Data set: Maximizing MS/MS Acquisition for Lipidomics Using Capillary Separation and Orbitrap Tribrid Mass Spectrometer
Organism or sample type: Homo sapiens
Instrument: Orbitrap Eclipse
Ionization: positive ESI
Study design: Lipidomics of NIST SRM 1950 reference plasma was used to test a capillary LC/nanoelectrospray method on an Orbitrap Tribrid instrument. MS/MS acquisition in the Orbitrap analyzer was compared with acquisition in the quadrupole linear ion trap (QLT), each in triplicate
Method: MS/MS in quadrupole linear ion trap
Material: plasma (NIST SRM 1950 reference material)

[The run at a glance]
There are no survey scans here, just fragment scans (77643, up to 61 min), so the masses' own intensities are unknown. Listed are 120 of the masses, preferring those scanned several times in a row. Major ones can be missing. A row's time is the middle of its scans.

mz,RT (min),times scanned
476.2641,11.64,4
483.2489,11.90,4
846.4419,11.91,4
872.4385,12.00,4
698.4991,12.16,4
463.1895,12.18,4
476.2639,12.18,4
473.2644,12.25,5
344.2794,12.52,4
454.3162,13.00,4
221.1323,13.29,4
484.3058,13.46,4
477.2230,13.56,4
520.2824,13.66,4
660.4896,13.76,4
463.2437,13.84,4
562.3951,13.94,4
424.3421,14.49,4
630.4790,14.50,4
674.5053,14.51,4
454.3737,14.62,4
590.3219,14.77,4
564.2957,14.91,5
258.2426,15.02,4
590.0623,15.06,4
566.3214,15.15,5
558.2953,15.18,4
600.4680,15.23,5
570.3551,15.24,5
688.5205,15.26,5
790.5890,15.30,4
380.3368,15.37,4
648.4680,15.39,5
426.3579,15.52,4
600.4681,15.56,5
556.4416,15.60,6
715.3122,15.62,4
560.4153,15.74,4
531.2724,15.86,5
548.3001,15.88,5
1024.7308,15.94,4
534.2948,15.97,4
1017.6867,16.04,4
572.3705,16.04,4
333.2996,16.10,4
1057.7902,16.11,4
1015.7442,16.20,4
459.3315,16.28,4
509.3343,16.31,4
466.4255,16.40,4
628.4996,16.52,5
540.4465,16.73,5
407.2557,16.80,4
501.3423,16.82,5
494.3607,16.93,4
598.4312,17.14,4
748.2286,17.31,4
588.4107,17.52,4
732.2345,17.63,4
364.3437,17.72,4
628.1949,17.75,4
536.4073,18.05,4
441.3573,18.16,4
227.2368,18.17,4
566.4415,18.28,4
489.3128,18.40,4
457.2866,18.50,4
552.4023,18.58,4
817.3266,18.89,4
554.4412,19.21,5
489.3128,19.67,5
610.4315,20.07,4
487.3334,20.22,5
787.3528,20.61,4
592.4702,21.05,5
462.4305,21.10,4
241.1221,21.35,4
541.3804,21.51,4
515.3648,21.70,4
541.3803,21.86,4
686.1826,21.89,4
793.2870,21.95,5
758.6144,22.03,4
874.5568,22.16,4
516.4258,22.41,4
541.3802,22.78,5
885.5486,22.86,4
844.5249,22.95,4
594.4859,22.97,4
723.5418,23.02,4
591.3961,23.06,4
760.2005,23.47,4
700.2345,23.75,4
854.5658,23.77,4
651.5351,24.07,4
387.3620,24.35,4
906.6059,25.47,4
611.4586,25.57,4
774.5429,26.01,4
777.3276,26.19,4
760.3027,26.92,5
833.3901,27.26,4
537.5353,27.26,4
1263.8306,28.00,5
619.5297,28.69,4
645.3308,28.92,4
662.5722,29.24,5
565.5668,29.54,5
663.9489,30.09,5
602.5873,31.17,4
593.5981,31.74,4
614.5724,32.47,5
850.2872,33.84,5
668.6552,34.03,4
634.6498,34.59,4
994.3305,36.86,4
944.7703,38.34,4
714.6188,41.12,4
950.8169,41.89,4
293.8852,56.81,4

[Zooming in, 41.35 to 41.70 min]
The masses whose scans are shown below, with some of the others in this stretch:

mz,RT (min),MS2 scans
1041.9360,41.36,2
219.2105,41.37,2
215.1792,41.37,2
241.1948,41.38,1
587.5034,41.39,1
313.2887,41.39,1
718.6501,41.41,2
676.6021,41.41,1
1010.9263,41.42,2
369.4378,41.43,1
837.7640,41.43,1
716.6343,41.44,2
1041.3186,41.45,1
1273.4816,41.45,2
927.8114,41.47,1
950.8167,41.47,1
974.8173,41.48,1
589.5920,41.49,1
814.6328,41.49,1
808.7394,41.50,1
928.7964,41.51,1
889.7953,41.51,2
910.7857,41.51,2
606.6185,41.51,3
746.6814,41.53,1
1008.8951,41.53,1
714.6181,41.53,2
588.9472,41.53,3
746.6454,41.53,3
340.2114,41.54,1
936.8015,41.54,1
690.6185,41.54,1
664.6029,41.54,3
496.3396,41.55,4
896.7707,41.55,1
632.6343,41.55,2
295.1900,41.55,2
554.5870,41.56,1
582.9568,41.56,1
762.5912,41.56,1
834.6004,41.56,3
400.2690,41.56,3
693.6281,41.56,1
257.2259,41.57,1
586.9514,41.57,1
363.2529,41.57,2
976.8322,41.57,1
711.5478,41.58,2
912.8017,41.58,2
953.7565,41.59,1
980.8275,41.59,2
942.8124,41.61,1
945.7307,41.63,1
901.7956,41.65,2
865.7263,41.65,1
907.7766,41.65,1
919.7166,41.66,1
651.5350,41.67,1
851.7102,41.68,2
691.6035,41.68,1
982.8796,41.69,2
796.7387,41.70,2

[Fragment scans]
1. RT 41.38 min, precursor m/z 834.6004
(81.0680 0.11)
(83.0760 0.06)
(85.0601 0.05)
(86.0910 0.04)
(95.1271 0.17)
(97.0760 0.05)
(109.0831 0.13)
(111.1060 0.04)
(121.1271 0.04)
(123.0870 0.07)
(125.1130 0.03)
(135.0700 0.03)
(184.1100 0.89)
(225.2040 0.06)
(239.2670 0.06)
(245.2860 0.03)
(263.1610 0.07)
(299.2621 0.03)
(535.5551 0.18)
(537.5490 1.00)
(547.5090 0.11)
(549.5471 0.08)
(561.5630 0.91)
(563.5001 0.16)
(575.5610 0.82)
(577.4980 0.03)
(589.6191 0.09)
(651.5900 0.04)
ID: A weak lead: PC 40:6, C48H84NO8P, [M+H]+. This scan alone may not settle the call.
Peaks: 184.1100 C6H19NO3P+; 563.5001 C36H67O4+; 651.5900 C41H79O5+

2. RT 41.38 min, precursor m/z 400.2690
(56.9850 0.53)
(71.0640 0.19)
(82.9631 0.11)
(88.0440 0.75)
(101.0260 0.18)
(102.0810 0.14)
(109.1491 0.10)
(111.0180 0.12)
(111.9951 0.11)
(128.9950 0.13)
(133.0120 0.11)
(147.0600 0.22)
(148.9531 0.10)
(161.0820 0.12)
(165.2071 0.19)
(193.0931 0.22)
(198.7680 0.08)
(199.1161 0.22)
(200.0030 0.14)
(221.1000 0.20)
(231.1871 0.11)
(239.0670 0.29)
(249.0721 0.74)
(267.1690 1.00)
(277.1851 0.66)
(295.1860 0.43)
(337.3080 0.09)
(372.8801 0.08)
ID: Best ion formula, uncertain: C21H38NO6+. Some main peaks are unassigned, so the spectrum may be mixed.

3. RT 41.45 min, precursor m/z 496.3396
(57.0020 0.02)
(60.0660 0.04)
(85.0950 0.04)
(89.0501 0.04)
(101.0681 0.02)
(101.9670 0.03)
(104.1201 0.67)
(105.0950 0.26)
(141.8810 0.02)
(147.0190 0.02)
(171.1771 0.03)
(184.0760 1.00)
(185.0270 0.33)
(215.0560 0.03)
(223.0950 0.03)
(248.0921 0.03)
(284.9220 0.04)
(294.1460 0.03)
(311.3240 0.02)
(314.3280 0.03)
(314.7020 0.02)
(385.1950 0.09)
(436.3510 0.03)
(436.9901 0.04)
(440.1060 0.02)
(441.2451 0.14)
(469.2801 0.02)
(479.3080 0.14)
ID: Best ion formula, uncertain: C24H51NO7P+.

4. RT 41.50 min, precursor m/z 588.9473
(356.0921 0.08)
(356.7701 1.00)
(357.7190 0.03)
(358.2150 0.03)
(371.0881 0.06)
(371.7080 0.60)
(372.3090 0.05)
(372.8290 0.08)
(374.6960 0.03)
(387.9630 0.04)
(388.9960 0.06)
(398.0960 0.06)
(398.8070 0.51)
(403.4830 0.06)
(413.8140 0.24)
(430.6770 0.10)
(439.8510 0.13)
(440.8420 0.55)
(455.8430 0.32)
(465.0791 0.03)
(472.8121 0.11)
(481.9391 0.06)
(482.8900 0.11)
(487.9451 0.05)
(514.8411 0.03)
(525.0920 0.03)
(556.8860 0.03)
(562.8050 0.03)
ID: Likely inorganic or metal-containing ion.

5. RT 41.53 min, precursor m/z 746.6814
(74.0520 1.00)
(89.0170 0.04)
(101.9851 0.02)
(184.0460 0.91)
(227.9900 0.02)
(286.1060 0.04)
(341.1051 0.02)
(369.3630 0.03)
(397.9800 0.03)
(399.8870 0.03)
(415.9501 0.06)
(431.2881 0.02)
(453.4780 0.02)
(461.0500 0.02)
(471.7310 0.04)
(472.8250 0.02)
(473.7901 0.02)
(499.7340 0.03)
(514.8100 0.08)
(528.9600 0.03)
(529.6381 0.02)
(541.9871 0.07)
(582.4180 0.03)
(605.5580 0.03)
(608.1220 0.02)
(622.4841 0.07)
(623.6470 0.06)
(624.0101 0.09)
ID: Best ion formula, uncertain: C51H88NO2+. Some main peaks are unassigned, so the spectrum may be mixed.

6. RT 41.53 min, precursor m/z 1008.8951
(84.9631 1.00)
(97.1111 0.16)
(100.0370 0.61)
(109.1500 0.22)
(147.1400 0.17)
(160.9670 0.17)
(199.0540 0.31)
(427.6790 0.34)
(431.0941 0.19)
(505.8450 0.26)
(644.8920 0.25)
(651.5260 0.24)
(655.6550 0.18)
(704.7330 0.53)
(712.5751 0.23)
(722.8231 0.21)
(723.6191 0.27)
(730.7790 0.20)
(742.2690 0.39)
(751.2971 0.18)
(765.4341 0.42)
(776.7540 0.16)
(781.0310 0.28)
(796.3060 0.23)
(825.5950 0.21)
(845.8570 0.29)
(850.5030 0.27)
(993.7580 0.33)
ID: Best ion formula, uncertain: C65H118NO6+. Some main peaks are unassigned, so the spectrum may be mixed.

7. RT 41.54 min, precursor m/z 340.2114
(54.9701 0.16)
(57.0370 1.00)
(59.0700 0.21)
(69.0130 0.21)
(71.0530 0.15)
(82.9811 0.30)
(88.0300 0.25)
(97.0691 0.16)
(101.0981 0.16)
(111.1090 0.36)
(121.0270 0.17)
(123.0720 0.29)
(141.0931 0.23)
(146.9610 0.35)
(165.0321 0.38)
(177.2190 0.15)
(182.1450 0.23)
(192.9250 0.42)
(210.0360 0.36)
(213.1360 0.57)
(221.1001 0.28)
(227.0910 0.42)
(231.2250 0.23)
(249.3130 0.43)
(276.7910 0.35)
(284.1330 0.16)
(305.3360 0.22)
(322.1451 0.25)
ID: No confident formula. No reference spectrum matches.

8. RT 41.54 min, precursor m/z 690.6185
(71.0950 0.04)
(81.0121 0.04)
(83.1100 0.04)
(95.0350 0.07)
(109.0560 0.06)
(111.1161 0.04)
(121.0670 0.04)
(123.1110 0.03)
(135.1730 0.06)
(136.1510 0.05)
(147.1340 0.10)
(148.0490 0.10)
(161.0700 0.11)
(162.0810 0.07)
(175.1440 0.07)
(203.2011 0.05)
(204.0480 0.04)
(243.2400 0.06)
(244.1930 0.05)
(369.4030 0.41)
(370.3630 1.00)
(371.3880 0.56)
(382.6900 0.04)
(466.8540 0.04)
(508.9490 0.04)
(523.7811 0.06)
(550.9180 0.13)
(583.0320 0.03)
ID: Best ion formula, uncertain: C47H80NO2+.

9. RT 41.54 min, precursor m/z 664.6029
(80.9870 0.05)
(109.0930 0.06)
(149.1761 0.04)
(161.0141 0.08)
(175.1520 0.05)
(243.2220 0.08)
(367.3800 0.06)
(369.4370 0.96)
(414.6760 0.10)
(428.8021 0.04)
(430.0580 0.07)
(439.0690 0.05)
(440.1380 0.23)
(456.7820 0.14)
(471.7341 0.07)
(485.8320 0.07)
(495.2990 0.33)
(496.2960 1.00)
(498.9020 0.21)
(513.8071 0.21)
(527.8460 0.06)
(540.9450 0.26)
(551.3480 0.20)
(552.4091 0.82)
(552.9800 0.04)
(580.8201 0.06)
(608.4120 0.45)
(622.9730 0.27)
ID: Best ion formula, uncertain: C45H78NO2+. This scan alone may not settle the call. Some main peaks are unassigned, so the spectrum may be mixed.

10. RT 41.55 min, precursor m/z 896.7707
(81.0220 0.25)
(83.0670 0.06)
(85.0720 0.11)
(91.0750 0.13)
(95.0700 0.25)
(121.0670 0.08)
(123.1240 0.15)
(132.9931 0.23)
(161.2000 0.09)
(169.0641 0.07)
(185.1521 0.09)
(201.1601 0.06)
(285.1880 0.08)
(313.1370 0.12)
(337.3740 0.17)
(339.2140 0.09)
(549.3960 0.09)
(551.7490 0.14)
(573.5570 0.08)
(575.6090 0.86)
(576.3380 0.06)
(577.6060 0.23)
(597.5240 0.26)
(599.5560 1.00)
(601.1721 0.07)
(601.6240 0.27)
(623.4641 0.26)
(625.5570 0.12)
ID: Composition C57H102NO6+; not identified further.

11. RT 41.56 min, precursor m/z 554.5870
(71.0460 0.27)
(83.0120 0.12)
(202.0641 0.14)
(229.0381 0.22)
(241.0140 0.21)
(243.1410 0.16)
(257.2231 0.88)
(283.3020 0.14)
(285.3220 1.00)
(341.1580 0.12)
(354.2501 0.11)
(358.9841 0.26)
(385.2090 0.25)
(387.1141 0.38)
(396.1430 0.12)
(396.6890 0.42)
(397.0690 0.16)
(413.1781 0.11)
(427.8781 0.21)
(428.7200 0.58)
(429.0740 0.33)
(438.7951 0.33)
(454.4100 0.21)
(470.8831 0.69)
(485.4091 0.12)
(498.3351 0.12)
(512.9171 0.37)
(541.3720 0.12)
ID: Best ion formula, uncertain: C36H76NO2+. Some main peaks are unassigned, so the spectrum may be mixed.

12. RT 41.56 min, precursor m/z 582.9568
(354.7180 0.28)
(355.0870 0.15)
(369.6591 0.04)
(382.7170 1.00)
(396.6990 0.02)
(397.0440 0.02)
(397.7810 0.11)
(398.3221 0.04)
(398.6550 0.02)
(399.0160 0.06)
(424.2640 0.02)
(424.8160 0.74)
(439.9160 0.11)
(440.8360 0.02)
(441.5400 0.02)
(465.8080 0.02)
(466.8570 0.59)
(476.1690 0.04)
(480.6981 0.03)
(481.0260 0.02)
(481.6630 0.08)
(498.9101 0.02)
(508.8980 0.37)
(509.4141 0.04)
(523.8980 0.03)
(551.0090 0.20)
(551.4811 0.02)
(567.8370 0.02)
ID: Likely inorganic or metal-containing ion.

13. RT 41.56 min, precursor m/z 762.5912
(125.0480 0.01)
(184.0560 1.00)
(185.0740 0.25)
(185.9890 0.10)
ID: Best ion formula, uncertain: C42H83NO8P+. The selected precursor is its M+2 isotope peak.

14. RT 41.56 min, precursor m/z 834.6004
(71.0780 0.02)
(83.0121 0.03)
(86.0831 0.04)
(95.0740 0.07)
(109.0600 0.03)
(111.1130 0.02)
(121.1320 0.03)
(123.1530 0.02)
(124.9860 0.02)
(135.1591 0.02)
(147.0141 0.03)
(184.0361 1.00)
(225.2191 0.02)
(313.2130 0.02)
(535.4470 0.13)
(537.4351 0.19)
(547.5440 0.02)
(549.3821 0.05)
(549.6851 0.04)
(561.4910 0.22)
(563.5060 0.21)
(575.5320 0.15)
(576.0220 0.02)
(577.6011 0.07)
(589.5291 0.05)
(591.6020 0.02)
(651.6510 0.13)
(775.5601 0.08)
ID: A weak lead: PC 40:6, C48H84NO8P, [M+H]+.
Peaks: 184.0361 C4H11NO5P+; 535.4470 C30H64O5P+; 563.5060 C39H65NO+•; 589.5291 C35H74O4P+; 775.5601 C46H80O7P+

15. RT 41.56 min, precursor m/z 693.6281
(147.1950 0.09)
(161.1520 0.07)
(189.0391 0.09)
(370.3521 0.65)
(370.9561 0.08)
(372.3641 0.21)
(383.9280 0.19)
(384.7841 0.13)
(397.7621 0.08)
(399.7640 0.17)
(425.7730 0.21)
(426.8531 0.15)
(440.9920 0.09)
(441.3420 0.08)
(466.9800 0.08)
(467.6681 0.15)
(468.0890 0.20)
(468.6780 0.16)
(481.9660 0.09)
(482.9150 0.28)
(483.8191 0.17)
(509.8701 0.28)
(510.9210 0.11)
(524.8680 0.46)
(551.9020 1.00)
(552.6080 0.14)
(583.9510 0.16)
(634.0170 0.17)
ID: Likely inorganic or metal-containing ion.

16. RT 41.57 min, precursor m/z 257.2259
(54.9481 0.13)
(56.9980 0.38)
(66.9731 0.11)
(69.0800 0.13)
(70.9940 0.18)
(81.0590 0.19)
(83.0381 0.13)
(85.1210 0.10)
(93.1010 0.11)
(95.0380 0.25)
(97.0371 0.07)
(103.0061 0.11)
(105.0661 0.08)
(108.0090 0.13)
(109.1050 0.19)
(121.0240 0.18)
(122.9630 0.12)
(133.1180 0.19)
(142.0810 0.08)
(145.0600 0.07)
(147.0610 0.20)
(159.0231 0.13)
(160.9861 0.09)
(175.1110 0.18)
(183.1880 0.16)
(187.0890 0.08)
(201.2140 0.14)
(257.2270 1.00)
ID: No confident formula. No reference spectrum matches.

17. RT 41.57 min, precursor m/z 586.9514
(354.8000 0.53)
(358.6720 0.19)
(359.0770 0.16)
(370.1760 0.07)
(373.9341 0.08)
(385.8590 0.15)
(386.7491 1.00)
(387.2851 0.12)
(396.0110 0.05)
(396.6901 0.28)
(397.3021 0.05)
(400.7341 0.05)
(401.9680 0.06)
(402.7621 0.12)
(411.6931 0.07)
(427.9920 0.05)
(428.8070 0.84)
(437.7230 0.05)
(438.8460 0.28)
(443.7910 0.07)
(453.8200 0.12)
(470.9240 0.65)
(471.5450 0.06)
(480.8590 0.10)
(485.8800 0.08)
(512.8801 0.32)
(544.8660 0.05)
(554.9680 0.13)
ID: Likely inorganic or metal-containing ion.

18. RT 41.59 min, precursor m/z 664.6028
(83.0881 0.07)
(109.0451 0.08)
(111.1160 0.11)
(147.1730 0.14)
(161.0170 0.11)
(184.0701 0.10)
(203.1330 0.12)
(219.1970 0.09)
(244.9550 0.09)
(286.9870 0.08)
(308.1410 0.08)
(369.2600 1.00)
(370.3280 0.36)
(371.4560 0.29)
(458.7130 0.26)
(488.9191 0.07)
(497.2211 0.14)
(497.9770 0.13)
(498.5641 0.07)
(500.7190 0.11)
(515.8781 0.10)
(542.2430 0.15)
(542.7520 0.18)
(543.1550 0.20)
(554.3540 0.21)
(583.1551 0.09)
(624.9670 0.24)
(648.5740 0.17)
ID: Best ion formula, uncertain: C45H78NO2+. This scan alone may not settle the call. Some main peaks are unassigned, so the spectrum may be mixed.

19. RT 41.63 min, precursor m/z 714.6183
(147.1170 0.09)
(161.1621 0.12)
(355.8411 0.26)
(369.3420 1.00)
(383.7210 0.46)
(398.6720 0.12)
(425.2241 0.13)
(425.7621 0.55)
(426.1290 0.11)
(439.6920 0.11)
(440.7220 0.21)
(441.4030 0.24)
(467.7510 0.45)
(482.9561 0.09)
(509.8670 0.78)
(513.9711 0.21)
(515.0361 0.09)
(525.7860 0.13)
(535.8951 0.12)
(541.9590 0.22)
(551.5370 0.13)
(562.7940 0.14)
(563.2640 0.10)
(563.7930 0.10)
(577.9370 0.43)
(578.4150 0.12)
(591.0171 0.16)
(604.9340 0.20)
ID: Best ion formula, uncertain: C49H80NO2+. Some main peaks are unassigned, so the spectrum may be mixed.

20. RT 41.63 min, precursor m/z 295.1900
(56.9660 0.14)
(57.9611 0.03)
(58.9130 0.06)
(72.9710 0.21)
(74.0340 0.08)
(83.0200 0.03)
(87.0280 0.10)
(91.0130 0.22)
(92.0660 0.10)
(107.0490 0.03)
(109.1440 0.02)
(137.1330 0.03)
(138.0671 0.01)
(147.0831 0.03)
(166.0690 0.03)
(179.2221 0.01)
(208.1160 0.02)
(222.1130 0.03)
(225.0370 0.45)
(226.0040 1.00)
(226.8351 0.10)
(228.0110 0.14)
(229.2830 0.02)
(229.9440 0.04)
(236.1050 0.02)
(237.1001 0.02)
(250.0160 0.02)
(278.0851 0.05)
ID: Likely siloxane background ion. This scan alone may not settle the call.

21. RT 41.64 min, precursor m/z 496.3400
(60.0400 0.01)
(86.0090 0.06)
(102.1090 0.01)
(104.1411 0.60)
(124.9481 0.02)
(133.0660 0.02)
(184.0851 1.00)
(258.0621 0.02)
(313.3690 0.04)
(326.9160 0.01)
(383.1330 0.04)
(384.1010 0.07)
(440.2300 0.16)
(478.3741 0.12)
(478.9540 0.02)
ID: Best ion formula, uncertain: C24H51NO7P+.

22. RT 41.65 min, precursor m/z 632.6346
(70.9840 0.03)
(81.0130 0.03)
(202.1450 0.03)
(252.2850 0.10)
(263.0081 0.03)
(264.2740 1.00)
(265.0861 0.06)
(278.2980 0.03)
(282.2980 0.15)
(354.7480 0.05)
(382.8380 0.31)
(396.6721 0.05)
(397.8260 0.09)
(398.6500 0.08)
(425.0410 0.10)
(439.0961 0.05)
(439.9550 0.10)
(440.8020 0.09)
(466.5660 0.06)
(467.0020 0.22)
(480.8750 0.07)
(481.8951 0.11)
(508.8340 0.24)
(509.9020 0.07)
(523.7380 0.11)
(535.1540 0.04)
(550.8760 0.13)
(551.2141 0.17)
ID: Best ion formula, uncertain: C42H82NO2+. Some main peaks are unassigned, so the spectrum may be mixed.

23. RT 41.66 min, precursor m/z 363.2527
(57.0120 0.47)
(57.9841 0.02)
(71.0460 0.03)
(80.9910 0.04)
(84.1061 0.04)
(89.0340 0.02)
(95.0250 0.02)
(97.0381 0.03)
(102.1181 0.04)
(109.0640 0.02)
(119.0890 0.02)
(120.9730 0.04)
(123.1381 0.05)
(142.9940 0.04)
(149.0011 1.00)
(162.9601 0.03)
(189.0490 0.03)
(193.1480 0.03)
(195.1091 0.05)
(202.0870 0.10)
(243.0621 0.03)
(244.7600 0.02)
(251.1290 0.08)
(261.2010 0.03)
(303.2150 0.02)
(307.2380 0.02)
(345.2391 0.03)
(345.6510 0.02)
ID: Best ion formula, uncertain: C22H35O4+. This scan alone may not settle the call. Some main peaks are unassigned, so the spectrum may be mixed.

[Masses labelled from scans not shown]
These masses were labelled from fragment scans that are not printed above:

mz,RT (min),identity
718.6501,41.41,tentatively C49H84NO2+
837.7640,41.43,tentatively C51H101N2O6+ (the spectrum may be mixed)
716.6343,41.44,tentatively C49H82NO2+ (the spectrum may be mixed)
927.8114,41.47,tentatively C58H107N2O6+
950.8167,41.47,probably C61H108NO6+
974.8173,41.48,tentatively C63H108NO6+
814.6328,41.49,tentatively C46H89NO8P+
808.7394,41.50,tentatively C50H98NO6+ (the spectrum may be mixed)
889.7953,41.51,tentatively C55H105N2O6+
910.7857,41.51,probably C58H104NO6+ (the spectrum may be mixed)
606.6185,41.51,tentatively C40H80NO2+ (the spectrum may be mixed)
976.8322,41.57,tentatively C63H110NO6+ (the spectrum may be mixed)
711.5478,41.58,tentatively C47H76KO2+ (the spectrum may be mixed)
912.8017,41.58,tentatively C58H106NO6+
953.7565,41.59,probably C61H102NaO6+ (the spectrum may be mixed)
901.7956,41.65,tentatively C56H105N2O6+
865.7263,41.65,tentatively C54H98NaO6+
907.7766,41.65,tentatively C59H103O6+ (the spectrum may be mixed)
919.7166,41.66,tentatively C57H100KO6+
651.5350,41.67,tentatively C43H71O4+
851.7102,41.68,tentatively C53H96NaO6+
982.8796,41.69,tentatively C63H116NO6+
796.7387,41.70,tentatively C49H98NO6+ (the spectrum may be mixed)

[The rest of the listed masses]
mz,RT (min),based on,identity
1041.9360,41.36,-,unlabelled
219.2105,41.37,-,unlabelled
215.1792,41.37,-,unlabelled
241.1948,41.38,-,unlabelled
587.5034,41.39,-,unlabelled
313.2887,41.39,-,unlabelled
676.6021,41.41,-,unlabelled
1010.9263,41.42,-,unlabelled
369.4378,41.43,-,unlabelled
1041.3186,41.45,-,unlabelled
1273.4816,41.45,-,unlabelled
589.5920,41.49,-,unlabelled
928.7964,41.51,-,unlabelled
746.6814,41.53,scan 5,tentatively C51H88NO2+ (the spectrum may be mixed)
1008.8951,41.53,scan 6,tentatively C65H118NO6+ (the spectrum may be mixed)
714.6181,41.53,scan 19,tentatively C49H80NO2+ (the spectrum may be mixed)
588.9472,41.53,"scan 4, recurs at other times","probably an inorganic or metal-containing ion (perhaps background, or a peak's tail)"
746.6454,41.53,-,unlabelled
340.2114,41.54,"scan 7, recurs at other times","unlabelled (perhaps background, or a peak's tail)"
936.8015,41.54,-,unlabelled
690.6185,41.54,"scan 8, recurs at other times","tentatively C47H80NO2+ (perhaps background, or a peak's tail)"
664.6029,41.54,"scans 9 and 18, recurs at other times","tentatively C45H78NO2+ (the spectrum may be mixed) (perhaps background, or a peak's tail)"
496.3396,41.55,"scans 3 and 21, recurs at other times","tentatively C24H51NO7P+ (perhaps background, or a peak's tail)"
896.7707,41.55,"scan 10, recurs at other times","probably C57H102NO6+ (perhaps background, or a peak's tail)"
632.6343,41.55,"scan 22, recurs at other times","tentatively C42H82NO2+ (the spectrum may be mixed) (perhaps background, or a peak's tail)"
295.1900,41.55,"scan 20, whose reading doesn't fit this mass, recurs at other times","unlabelled (perhaps background, or a peak's tail)"
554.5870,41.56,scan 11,tentatively C36H76NO2+ (the spectrum may be mixed)
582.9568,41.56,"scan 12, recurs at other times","probably an inorganic or metal-containing ion (perhaps background, or a peak's tail)"
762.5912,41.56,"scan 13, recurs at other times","perhaps an isotope peak of C42H83NO8P+ (perhaps background, or a peak's tail)"
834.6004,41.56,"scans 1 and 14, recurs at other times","tentatively PC 40:6, C48H84NO8P [M+H]+ (perhaps background, or a peak's tail)"
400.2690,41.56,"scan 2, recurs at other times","tentatively C21H38NO6+ (the spectrum may be mixed) (perhaps background, or a peak's tail)"
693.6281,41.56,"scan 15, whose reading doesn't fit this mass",unlabelled
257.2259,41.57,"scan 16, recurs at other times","unlabelled (perhaps background, or a peak's tail)"
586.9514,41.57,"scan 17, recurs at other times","probably an inorganic or metal-containing ion (perhaps background, or a peak's tail)"
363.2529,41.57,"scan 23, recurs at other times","tentatively C22H35O4+ (the spectrum may be mixed) (perhaps background, or a peak's tail)"
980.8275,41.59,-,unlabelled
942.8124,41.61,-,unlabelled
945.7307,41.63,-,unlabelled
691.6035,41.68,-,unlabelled